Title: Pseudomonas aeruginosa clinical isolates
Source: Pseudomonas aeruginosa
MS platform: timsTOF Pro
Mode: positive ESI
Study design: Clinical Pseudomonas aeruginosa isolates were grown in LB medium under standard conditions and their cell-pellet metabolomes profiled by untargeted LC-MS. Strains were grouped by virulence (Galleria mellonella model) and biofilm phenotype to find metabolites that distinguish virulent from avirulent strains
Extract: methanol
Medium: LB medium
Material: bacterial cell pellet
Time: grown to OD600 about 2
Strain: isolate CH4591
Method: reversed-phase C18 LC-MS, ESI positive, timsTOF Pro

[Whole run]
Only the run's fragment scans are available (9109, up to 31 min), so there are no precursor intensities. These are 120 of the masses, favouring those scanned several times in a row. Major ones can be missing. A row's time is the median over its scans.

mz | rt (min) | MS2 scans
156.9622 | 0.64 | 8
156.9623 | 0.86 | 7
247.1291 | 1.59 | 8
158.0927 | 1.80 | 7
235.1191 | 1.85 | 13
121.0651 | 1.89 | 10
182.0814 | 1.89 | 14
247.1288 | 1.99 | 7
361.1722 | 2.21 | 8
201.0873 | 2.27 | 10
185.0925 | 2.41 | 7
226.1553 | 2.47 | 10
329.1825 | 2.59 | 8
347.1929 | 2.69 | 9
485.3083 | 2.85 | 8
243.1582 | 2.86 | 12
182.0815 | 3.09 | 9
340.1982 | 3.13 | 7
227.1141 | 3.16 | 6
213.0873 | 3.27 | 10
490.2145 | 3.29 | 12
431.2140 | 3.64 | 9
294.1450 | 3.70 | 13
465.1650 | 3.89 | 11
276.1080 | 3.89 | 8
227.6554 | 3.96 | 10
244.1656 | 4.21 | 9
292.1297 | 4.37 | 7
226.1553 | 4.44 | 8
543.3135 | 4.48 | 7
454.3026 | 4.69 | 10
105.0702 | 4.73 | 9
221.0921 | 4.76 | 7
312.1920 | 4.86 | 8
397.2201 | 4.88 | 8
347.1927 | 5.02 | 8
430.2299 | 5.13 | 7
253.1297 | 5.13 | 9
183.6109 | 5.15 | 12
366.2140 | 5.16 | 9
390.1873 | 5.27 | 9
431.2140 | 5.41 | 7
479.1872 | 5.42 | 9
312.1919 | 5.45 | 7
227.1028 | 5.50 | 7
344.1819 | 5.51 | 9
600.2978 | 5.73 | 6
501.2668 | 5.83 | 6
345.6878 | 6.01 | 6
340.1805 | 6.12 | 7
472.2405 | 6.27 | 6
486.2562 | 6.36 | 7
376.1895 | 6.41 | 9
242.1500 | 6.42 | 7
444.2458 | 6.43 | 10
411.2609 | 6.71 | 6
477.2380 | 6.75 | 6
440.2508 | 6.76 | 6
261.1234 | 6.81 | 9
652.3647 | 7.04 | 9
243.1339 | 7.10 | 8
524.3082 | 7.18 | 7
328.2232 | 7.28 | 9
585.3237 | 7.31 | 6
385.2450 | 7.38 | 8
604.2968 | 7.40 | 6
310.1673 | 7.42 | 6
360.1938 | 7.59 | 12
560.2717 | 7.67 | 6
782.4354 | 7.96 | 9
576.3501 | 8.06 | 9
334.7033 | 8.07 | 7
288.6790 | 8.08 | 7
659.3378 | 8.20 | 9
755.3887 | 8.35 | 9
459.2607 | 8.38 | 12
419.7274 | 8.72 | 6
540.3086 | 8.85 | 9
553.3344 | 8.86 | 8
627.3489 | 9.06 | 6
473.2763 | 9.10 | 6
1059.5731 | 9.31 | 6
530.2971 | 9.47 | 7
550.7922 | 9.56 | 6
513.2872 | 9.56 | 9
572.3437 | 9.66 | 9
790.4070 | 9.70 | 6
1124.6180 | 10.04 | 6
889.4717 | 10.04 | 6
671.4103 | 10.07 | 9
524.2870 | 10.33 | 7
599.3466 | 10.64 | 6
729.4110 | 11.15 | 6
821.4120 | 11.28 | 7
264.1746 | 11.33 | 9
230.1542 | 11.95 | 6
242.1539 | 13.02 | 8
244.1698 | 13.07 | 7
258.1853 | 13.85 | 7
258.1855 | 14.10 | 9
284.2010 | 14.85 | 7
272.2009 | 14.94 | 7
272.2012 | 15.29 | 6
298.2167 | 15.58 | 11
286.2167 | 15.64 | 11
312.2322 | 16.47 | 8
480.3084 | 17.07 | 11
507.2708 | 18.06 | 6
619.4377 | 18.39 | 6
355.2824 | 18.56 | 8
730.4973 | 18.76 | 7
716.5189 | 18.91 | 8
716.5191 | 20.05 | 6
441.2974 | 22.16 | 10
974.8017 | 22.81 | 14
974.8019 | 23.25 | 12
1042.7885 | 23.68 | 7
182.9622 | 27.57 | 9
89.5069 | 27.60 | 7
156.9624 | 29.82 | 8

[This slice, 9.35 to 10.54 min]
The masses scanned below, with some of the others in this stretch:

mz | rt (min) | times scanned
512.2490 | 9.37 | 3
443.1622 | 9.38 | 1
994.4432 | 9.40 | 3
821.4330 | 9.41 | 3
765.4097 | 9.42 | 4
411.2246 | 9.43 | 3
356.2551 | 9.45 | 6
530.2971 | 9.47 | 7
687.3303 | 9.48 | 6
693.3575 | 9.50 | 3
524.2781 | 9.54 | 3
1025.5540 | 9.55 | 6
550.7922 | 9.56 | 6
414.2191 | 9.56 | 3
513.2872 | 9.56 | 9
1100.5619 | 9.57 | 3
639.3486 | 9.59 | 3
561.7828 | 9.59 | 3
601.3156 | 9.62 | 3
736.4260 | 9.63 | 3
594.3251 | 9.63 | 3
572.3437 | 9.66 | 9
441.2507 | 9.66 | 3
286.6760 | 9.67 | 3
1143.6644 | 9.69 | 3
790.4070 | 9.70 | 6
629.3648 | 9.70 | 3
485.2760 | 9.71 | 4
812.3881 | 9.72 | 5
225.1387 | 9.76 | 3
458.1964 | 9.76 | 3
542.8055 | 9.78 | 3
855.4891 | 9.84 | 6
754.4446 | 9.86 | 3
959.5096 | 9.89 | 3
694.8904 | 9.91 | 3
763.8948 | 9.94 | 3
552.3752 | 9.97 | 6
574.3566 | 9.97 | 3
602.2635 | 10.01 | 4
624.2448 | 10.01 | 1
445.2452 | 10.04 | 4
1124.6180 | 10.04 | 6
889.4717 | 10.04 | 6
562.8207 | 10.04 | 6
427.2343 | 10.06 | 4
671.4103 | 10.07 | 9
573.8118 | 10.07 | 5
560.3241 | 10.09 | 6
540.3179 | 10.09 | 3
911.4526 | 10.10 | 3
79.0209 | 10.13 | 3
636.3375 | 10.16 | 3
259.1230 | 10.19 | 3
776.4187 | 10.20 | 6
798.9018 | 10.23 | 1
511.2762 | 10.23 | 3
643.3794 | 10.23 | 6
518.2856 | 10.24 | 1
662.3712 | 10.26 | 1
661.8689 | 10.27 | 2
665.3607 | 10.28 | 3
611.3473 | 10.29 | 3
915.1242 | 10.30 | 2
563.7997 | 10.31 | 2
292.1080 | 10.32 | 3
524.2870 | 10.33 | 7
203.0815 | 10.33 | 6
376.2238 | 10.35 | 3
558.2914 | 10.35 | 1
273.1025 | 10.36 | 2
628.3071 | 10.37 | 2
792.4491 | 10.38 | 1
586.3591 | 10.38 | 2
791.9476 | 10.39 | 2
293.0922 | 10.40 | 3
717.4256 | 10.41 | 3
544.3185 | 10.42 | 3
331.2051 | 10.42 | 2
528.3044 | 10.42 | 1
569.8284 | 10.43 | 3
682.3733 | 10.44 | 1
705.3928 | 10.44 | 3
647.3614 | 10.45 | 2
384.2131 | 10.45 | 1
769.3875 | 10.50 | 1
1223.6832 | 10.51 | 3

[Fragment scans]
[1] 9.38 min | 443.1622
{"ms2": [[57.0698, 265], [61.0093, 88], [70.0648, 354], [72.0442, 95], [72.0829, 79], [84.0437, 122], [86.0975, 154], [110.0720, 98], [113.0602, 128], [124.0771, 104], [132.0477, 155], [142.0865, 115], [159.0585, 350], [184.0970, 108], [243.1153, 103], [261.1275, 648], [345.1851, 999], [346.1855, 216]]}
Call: C16H32N2O8PS+; most likely C16H31N2O8PS as [M+H]+. No structure assigned. Estimated probability 0.87. Class: Carboxylic acids and derivatives.
Peaks: m/z 57.0698 C4H9+; m/z 70.0648 C4H8N+; m/z 72.0442 C3H6NO+; m/z 84.0437 C4H6NO+; m/z 86.0975 C5H12N+; m/z 113.0602 C6H9O2+; m/z 132.0477 C5H10NOS+; m/z 142.0865 C7H12NO2+; m/z 159.0585 C6H11N2OS+; m/z 184.0970 C9H14NO3+; m/z 243.1153 C12H20O3P+; m/z 261.1275 C11H21N2O3S+; m/z 345.1851 C16H29N2O4S+

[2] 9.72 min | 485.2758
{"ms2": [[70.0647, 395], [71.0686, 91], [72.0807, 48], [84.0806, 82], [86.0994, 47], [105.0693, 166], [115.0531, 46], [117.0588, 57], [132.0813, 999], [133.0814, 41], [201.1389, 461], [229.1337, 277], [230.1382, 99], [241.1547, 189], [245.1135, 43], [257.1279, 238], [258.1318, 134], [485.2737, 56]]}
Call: Composition C26H37N4O5+; not identified further. Estimated probability 0.92. Class: Carboxylic acids and derivatives.
Peaks: m/z 70.0647 C4H8N+; m/z 72.0807 C4H10N+; m/z 84.0806 C5H10N+; m/z 105.0693 C8H9+; m/z 132.0813 C9H10N+; m/z 201.1389 C13H17N2+; m/z 229.1337 C14H17N2O+; m/z 241.1547 C12H21N2O3+; m/z 245.1135 C10H17N2O5+; m/z 257.1279 C15H17N2O2+; m/z 258.1318 C10H18N4O4+•; m/z 485.2737 C26H37N4O5+ precursor

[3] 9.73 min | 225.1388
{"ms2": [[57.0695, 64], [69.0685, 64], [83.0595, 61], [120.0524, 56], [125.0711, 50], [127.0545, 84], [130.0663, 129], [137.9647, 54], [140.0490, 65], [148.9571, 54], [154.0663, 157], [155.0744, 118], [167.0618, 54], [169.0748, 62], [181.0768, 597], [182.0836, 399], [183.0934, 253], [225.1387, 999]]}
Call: C15H17N2+; most likely C15H16N2 as [M+H]+. No structure assigned. Estimated probability 0.94.
Peaks: m/z 57.0695 C4H9+; m/z 127.0545 C10H7+; m/z 130.0663 C9H8N+; m/z 140.0490 C10H6N+; m/z 154.0663 C11H8N+; m/z 181.0768 C12H9N2+; m/z 182.0836 C12H10N2+•; m/z 225.1387 C15H17N2+ precursor

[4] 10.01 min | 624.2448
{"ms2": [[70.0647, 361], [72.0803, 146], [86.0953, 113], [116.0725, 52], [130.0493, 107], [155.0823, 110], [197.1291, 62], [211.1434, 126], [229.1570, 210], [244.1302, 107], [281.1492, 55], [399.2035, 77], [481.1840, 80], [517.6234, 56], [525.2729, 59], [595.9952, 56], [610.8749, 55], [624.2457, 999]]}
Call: C29H39N5NaO7S+; most likely C29H39N5O7S as [M+Na]+. No structure assigned. Estimated probability 0.91. Class: Polypeptides. Another ion of the same compound would help confirm this.
Peaks: m/z 70.0647 C4H8N+; m/z 72.0803 C4H10N+; m/z 130.0493 C5H8NO3+; m/z 155.0823 C7H11N2O2+; m/z 197.1291 C10H17N2O2+; m/z 211.1434 C9H17N5O+•; m/z 229.1570 C14H22NaO+; m/z 281.1492 C14H21N2O4+; m/z 525.2729 C28H37N4O6+; m/z 624.2457 C29H39N5NaO7S+ precursor

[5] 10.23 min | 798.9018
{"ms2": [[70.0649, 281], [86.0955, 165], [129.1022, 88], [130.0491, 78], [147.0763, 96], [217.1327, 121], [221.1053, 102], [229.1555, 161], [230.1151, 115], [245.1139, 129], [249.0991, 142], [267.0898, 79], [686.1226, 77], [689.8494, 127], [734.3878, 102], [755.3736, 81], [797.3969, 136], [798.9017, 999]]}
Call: By mass alone: 147.0763 C5H11N2O3+, 129.1022 C6H13N2O+, 70.0649 C4H8N+.

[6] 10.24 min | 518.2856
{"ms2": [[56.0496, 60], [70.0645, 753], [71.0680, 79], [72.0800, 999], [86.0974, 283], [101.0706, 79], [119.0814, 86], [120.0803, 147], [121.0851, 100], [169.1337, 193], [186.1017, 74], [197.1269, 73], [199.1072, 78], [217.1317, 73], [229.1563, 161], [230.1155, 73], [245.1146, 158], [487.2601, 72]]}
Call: By mass alone: 169.1337 C9H17N2O+, 120.0803 C8H10N+, 119.0814 C4H11N2O2+, 101.0706 C4H9N2O+, 56.0496 C3H6N+.

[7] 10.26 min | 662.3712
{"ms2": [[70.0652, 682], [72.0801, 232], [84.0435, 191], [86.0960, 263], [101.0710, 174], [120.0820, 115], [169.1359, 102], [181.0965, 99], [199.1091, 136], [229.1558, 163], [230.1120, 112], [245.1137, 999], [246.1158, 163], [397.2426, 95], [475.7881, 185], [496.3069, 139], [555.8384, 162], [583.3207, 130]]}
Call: By mass alone: 101.0710 C4H9N2O+, 86.0960 C5H12N+, 70.0652 C4H8N+.

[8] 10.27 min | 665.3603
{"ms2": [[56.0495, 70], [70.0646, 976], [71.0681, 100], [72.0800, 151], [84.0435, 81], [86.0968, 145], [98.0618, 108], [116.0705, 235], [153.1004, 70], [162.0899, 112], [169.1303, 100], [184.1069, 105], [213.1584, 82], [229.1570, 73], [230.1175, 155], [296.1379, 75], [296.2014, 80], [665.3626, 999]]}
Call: Best ion formula, uncertain: C33H50N6NaO7+. Another ion of the same compound would help confirm this. Estimated probability 0.56.
Peaks: m/z 56.0495 C3H6N+; m/z 70.0646 C4H8N+; m/z 72.0800 C4H10N+; m/z 86.0968 C5H12N+; m/z 116.0705 C5H10NO2+; m/z 153.1004 C6H14N2NaO+; m/z 162.0899 C8H13NNaO+; m/z 213.1584 C9H22N2NaO2+; m/z 229.1570 C14H22NaO+; m/z 230.1175 C14H16NO2+; m/z 296.1379 C15H19N3NaO2+; m/z 296.2014 C20H26NO+; m/z 665.3626 C33H50N6NaO7+ precursor

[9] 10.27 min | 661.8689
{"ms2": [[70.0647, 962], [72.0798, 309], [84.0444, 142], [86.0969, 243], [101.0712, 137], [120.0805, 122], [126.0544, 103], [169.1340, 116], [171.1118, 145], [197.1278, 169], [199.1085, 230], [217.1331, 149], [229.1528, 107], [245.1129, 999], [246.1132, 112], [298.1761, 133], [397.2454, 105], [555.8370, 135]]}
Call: By mass alone: 169.1340 C9H17N2O+, 120.0805 C8H10N+, 101.0712 C4H9N2O+, 86.0969 C5H12N+, 84.0444 C4H6NO+, 70.0647 C4H8N+.

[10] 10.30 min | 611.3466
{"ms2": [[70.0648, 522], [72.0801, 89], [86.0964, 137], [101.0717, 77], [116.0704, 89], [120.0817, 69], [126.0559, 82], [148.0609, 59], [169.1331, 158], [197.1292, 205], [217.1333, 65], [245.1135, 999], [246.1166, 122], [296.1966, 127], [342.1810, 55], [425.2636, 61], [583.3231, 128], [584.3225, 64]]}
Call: By mass alone: 148.0609 C5H10NO4+, 126.0559 C6H8NO2+, 116.0704 C5H10NO2+, 101.0717 C4H9N2O+, 86.0964 C5H12N+, 70.0648 C4H8N+.

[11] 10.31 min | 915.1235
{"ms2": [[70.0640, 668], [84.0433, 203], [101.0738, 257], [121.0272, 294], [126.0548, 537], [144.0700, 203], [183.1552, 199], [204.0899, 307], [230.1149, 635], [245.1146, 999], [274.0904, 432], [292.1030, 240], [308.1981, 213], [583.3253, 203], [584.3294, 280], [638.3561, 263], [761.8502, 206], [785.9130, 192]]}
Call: Unknown.

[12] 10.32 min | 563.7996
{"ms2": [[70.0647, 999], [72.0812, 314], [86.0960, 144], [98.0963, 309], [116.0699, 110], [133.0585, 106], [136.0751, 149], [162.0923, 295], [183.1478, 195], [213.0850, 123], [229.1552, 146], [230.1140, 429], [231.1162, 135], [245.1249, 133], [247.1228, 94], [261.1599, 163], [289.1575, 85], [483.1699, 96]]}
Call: By mass alone: 98.0963 C6H12N+, 86.0960 C5H12N+, 72.0812 C4H10N+, 70.0647 C4H8N+.

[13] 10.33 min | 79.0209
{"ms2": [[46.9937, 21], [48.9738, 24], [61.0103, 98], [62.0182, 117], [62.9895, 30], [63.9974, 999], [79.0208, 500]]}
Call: [M+H]+ of C2H6OS, probably Dimethyl sulfoxide, C[S+](C)[O-]. Estimated probability 0.78.
Peaks: m/z 61.0103 C2H5S+; m/z 79.0208 C2H7OS+ precursor
Ranked candidates for C2H6OS [M+H]+: Dimethyl sulfoxide, C[S+](C)[O-]: 0.78; none of these: 0.22

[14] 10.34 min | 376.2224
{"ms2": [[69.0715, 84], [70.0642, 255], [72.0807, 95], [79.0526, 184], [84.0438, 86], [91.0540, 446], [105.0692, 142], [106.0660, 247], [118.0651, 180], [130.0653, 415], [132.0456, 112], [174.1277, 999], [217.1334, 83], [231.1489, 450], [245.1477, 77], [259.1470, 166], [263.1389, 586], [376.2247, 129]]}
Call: Best ion formula, uncertain: C20H30N3O4+. Estimated probability 0.88.
Peaks: m/z 72.0807 C4H10N+; m/z 84.0438 C4H6NO+; m/z 91.0540 C7H7+; m/z 105.0692 C8H9+; m/z 106.0660 C7H8N+; m/z 118.0651 C8H8N+; m/z 130.0653 C9H8N+; m/z 132.0456 C8H6NO+; m/z 174.1277 C12H16N+; m/z 217.1334 C13H17N2O+; m/z 231.1489 C14H19N2O+; m/z 263.1389 C14H19N2O3+; m/z 376.2247 C20H30N3O4+ precursor

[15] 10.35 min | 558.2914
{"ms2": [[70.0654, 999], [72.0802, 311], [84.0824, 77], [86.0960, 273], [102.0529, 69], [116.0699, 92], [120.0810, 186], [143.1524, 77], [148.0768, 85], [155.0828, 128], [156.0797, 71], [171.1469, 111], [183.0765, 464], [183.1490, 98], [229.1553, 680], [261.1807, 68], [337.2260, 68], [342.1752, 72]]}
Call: C28H40N5O7+; most likely C28H39N5O7 as [M+H]+. No structure assigned. A better scan would help confirm this. Estimated probability 0.87.
Peaks: m/z 70.0654 C4H8N+; m/z 72.0802 C4H10N+; m/z 86.0960 C5H12N+; m/z 120.0810 C8H10N+; m/z 148.0768 C9H10NO+; m/z 155.0828 C7H11N2O2+; m/z 183.0765 C8H11N2O3+; m/z 183.1490 C10H19N2O+; m/z 229.1553 C11H21N2O3+; m/z 261.1807 C12H25N2O4+

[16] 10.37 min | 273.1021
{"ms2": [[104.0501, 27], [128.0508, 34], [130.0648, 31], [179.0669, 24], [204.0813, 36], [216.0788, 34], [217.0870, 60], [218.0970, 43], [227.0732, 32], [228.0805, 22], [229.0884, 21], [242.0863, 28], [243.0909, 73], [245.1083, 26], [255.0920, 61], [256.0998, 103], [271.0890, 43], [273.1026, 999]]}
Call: C18H13N2O+; most likely C18H12N2O as [M+H]+. No structure assigned.

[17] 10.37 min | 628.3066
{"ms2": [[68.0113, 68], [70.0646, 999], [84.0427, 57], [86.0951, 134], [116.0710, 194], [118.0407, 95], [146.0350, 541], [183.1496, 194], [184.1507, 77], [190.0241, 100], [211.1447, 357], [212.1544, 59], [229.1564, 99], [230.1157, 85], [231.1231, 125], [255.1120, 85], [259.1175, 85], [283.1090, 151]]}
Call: By mass alone: 116.0710 C5H10NO2+, 70.0646 C4H8N+.

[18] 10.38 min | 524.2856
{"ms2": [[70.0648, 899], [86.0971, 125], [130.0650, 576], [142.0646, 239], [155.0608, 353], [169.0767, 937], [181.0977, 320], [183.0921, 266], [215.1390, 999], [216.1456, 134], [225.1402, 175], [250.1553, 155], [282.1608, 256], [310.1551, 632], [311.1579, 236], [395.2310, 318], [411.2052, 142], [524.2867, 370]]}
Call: By mass alone: 130.0650 C9H8N+, 86.0971 C5H12N+, 70.0648 C4H8N+.

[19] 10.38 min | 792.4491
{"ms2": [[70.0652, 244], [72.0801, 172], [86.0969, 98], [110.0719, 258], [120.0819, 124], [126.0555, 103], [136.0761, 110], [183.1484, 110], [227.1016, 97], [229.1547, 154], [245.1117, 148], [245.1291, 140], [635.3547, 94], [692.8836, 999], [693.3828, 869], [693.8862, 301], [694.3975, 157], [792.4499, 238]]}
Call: By mass alone: 136.0761 C8H10NO+, 126.0555 C6H8NO2+, 86.0969 C5H12N+, 70.0652 C4H8N+.

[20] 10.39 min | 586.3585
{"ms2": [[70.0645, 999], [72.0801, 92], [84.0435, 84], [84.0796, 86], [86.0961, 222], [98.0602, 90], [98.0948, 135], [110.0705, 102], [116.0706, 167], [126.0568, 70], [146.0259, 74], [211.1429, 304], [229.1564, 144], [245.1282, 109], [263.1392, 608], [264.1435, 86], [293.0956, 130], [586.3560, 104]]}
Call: C31H48N5O6+; most likely C31H47N5O6 as [M+H]+. No structure assigned. A better scan would help confirm this. Estimated probability 0.83.
Peaks: m/z 70.0645 C4H8N+; m/z 72.0801 C4H10N+; m/z 86.0961 C5H12N+; m/z 98.0602 C5H8NO+; m/z 110.0705 C5H8N3+; m/z 116.0706 C5H10NO2+; m/z 211.1429 C9H17N5O+•; m/z 245.1282 C14H17N2O2+; m/z 263.1392 C14H19N2O3+; m/z 586.3560 C31H48N5O6+ precursor
Ranked candidates for C31H47N5O6 [M+H]+: CC(C)CC(N)C(=O)N1CCCC1C(=O)NC(CC(C)C)C(=O)N1CCCC1C(=O)NC(Cc1ccccc1)C(=O)O: 0.22; CCC(C)C(NC(=O)C1CCCN1C(=O)C(N)CC(C)C)C(=O)N1CCCC1C(=O)NC(Cc1ccccc1)C(=O)O (in silico): 0.04; none of these: 0.74

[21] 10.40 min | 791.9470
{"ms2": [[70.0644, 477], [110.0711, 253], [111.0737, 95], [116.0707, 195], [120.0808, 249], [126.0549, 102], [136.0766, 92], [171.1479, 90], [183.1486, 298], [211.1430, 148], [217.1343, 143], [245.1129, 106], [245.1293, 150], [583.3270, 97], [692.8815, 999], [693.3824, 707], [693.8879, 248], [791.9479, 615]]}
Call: By mass alone: 136.0766 C8H10NO+, 126.0549 C6H8NO2+, 120.0808 C8H10N+, 116.0707 C5H10NO2+, 110.0711 C5H8N3+.

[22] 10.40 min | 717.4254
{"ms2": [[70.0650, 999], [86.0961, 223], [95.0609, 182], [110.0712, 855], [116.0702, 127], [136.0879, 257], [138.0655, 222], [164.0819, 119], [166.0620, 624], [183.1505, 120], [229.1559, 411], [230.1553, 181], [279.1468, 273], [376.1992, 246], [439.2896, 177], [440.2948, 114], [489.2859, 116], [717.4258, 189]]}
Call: By mass alone: 116.0702 C5H10NO2+, 110.0712 C5H8N3+, 95.0609 C5H7N2+, 86.0961 C5H12N+, 70.0650 C4H8N+.

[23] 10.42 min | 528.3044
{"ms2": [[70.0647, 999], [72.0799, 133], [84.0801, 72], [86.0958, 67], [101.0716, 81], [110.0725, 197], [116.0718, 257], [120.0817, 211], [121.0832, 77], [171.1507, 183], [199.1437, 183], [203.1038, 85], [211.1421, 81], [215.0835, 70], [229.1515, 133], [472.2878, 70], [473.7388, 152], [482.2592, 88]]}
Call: By mass alone: 120.0817 C8H10N+, 101.0716 C4H9N2O+, 70.0647 C4H8N+.

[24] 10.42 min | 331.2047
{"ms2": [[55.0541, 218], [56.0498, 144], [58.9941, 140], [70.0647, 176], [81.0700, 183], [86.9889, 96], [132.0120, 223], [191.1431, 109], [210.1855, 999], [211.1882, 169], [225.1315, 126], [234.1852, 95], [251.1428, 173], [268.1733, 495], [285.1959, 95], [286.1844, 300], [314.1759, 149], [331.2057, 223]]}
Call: Composition C16H31N2O3S+; not identified further. A better scan would help confirm this. Estimated probability 0.91.
Peaks: m/z 55.0541 C4H7+; m/z 56.0498 C3H6N+; m/z 70.0647 C4H8N+; m/z 81.0700 C6H9+; m/z 132.0120 C4H6NO2S+; m/z 191.1431 C13H19O+; m/z 210.1855 C13H24NO+; m/z 225.1315 C13H21OS+; m/z 234.1852 C15H24NO+; m/z 251.1428 C10H23N2O3S+; m/z 268.1733 C15H26NOS+; m/z 286.1844 C15H28NO2S+; m/z 331.2057 C16H31N2O3S+ precursor

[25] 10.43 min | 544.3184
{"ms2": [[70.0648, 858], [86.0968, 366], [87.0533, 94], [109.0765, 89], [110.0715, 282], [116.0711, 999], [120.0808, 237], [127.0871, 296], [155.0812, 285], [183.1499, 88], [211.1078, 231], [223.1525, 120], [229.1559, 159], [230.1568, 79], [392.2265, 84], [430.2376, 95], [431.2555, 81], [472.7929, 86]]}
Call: By mass alone: 127.0871 C6H11N2O+, 120.0808 C8H10N+, 116.0711 C5H10NO2+, 110.0715 C5H8N3+, 109.0765 C6H9N2+, 86.0968 C5H12N+, 70.0648 C4H8N+.

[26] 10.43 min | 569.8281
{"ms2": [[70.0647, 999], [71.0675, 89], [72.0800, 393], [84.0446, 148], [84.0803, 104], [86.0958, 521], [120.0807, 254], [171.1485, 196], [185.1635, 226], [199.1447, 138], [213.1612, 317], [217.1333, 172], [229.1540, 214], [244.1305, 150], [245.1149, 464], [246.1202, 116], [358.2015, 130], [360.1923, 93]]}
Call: By mass alone: 120.0807 C8H10N+, 84.0803 C5H10N+, 84.0446 C4H6NO+, 70.0647 C4H8N+.

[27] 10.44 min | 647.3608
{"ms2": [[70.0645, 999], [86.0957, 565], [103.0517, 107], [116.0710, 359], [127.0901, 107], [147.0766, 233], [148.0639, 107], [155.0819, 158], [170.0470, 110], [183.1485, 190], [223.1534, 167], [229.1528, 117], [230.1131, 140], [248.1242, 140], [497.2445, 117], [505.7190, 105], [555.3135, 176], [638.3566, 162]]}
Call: By mass alone: 155.0819 C7H11N2O2+, 147.0766 C5H11N2O3+, 116.0710 C5H10NO2+, 70.0645 C4H8N+.

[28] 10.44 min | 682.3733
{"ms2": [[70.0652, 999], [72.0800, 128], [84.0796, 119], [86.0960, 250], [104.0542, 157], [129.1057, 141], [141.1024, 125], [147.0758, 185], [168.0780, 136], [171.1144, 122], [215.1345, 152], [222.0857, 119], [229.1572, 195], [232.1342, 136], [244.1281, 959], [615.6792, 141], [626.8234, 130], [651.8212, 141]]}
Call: By mass alone: 141.1024 C7H13N2O+, 86.0960 C5H12N+, 70.0652 C4H8N+.

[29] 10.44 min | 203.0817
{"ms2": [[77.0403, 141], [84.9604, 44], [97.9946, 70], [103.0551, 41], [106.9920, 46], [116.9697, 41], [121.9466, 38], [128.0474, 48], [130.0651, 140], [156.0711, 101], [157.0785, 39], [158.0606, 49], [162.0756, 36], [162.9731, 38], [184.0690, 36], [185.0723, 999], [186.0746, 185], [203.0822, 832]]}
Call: Composition C11H11N2O2+; not identified further. A better scan would help confirm this.

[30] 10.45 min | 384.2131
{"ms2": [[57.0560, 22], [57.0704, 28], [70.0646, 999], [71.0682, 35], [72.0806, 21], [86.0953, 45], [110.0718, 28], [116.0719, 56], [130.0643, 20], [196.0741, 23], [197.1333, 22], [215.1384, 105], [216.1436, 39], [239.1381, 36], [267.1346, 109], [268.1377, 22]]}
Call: C18H30N3O6+; most likely C18H29N3O6 as [M+H]+. No structure assigned. Estimated probability 0.91.
Peaks: m/z 70.0646 C4H8N+; m/z 267.1346 C13H19N2O4+

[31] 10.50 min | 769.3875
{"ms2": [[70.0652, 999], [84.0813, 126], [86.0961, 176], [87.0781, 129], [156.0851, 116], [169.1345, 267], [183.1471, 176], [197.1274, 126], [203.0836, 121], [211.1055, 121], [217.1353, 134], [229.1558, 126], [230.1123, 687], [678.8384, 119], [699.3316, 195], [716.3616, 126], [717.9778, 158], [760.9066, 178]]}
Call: By mass alone: 169.1345 C9H17N2O+, 86.0961 C5H12N+, 84.0813 C5H10N+, 70.0652 C4H8N+.

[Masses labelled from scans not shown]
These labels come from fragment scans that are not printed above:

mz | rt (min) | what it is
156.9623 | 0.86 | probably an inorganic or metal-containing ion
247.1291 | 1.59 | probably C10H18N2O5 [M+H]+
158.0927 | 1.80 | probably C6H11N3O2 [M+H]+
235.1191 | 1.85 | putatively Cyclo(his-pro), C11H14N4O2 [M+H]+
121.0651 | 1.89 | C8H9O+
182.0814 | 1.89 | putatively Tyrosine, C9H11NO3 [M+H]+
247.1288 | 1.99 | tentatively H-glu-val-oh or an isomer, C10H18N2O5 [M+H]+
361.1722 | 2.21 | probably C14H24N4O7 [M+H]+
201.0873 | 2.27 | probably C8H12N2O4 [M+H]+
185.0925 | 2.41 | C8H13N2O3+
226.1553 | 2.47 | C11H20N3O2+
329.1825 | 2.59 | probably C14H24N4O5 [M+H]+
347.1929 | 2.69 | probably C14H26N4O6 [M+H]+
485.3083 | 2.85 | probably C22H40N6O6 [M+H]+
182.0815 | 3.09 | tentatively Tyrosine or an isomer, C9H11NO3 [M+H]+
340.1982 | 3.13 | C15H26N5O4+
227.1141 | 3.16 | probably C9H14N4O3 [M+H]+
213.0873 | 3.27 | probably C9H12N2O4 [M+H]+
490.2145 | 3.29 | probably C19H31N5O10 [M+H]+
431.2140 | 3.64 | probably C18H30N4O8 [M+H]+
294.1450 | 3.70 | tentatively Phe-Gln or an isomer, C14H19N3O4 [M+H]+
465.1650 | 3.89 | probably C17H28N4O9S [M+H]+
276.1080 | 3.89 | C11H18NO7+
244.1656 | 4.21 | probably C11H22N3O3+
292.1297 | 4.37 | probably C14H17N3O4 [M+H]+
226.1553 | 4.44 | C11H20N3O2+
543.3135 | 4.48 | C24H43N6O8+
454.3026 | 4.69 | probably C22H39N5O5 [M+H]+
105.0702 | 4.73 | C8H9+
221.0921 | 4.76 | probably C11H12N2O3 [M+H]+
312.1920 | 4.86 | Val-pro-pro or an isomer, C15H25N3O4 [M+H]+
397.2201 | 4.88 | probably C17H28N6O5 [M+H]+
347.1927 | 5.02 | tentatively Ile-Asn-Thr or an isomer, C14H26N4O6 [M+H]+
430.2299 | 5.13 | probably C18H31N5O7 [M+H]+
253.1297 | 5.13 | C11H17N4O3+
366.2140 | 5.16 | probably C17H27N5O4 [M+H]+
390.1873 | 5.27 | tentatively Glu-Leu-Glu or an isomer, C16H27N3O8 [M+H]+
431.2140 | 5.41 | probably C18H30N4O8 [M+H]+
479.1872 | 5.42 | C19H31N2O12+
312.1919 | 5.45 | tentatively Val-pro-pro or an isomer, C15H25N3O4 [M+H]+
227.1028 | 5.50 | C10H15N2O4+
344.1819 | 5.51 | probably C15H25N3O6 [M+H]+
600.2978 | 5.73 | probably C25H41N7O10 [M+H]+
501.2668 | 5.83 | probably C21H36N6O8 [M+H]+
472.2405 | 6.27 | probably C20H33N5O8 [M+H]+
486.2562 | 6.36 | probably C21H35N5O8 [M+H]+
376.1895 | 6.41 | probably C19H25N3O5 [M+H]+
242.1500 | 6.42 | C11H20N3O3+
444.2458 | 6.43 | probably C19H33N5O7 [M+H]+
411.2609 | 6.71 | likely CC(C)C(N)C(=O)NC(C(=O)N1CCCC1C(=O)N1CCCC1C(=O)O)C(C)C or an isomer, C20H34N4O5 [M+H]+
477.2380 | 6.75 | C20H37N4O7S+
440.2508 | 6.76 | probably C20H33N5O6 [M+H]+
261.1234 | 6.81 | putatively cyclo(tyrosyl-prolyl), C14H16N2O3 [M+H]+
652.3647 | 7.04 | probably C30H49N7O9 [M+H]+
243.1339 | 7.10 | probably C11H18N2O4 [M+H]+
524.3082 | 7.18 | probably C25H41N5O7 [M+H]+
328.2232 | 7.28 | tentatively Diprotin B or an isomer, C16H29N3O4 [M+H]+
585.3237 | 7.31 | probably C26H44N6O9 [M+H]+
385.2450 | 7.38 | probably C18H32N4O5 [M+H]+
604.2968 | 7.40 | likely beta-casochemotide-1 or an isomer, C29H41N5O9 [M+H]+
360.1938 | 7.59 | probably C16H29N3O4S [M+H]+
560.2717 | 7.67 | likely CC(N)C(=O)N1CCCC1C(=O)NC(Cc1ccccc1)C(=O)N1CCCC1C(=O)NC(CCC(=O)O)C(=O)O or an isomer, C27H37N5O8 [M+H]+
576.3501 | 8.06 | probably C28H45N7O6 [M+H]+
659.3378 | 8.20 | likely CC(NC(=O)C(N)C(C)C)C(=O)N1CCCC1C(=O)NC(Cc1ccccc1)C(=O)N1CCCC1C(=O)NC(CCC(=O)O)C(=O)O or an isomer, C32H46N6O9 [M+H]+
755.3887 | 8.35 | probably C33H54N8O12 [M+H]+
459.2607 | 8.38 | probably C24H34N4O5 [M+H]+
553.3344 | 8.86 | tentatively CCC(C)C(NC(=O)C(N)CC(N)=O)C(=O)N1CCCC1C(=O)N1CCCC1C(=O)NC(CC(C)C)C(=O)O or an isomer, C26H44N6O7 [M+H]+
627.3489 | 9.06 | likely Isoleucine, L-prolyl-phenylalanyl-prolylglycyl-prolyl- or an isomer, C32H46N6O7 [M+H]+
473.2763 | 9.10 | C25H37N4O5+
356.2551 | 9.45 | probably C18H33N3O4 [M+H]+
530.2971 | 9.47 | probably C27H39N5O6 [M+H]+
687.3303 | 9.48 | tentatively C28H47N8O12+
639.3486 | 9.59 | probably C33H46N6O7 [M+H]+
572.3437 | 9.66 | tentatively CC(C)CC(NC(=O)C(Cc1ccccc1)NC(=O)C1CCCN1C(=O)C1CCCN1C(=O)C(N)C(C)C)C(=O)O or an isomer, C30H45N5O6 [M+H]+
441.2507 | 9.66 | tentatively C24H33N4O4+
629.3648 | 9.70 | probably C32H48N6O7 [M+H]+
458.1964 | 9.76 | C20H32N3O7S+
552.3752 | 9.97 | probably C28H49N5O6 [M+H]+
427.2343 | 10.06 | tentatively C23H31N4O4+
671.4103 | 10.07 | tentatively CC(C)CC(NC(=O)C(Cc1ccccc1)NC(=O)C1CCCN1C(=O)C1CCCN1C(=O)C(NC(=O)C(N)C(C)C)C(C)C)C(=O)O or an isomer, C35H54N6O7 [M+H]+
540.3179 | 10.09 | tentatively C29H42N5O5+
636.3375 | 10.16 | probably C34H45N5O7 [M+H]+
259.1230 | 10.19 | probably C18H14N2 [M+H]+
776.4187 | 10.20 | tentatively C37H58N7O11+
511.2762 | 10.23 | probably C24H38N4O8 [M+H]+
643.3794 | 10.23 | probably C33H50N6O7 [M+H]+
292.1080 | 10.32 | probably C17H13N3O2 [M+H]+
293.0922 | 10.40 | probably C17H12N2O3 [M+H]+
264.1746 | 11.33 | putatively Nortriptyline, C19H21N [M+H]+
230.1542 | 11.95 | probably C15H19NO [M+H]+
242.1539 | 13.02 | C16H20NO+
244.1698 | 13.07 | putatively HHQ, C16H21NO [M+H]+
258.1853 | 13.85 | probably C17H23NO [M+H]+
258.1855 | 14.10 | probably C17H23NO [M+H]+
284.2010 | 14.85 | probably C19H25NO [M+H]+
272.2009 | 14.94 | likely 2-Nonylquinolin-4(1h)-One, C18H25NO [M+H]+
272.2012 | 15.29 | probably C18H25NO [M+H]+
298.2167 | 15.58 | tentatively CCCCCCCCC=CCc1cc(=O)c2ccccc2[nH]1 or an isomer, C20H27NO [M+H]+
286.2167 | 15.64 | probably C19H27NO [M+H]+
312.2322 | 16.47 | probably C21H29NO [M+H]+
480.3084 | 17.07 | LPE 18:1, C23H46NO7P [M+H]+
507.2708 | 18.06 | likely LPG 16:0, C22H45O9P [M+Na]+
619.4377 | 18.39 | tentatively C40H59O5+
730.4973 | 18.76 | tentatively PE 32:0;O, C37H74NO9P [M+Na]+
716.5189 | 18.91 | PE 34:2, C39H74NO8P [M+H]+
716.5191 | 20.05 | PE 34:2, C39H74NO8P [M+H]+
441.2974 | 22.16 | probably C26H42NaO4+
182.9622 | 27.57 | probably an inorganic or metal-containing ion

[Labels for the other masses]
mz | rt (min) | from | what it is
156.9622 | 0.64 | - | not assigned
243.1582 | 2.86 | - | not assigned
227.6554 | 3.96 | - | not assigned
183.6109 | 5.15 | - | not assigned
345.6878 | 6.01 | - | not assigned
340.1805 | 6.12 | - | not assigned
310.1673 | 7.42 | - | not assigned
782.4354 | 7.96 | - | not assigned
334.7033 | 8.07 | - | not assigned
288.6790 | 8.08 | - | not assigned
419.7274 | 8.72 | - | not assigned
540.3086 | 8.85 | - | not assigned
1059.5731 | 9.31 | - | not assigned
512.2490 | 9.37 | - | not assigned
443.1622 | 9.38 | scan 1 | probably C16H31N2O8PS [M+H]+
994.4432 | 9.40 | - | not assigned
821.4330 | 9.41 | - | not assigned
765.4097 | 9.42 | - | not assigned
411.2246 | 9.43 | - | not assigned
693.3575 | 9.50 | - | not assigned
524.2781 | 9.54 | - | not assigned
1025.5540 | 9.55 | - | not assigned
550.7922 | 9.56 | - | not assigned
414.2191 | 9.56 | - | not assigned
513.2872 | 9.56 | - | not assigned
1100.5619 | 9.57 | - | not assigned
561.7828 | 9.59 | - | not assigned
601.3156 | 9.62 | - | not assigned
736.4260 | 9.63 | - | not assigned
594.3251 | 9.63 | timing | probably [M+Na]+ of the molecule that gives 572.3437 (C30H45N5O6)
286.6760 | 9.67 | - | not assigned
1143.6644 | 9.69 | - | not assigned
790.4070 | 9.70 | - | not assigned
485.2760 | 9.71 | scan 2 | C26H37N4O5+
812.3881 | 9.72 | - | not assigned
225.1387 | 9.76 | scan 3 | probably C15H16N2 [M+H]+
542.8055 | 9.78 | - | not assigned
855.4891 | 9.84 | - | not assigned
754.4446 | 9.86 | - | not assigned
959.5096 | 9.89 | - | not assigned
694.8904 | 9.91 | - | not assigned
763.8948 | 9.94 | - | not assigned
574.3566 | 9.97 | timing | probably [M+Na]+ of the molecule that gives 552.3752 (C28H49N5O6)
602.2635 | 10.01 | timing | probably [M+H]+ of the molecule that gives 624.2448 (C29H39N5O7S)
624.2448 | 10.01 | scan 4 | probably C29H39N5O7S [M+Na]+
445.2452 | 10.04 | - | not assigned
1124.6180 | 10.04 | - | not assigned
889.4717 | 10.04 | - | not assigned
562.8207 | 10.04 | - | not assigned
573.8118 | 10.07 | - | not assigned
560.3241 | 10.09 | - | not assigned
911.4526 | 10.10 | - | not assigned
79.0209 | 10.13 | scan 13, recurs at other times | likely Dimethyl sulfoxide, C2H6OS [M+H]+, usually a lab contaminant (perhaps background, or a peak's tail)
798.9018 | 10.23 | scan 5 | not assigned
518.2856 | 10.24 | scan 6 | not assigned
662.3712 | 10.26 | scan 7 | not assigned
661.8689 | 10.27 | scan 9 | not assigned
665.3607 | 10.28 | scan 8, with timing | probably [M+Na]+ of the molecule that gives 643.3794 (C33H50N6O7)
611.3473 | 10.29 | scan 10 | not assigned
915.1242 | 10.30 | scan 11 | not assigned
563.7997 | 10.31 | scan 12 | not assigned
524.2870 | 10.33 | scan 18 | not assigned
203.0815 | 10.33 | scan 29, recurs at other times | probably C11H11N2O2+ (perhaps background, or a peak's tail)
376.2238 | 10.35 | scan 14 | tentatively C20H30N3O4+
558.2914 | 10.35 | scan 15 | probably C28H39N5O7 [M+H]+
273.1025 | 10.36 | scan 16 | probably C18H12N2O [M+H]+
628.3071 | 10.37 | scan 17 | not assigned
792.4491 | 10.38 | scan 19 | not assigned
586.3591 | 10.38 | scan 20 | probably C31H47N5O6 [M+H]+
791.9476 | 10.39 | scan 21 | not assigned
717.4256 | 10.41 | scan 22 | not assigned
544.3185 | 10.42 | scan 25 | not assigned
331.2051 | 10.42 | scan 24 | probably C16H31N2O3S+
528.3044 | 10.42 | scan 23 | not assigned
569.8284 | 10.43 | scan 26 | not assigned
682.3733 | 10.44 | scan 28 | not assigned
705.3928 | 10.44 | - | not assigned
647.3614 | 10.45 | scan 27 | not assigned
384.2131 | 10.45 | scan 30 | probably C18H29N3O6 [M+H]+
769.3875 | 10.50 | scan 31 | not assigned
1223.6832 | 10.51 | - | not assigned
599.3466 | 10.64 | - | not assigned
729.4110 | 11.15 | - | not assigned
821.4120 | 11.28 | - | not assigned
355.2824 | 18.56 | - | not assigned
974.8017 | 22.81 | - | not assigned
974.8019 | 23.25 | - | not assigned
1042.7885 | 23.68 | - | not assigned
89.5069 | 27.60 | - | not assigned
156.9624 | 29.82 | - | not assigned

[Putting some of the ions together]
- At 9.66 min, 2 masses probably come from one molecule, tentatively CC(C)CC(NC(=O)C(Cc1ccccc1)NC(=O)C1CCCN1C(=O)C1CCCN1C(=O)C(N)C(C)C)C(=O)O or an isomer (C30H45N5O6): 572.3437 [M+H]+ and 594.3251 [M+Na]+.
- At 9.97 min, 2 masses probably come from one molecule, C28H49N5O6: 552.3752 [M+H]+ and 574.3566 [M+Na]+.
- At 10.01 min, 2 masses probably come from one molecule, C29H39N5O7S: 624.2448 [M+Na]+ and 602.2635 [M+H]+.
- At 10.23 min, 2 masses probably come from one molecule, C33H50N6O7: 643.3794 [M+H]+ and 665.3607 [M+Na]+.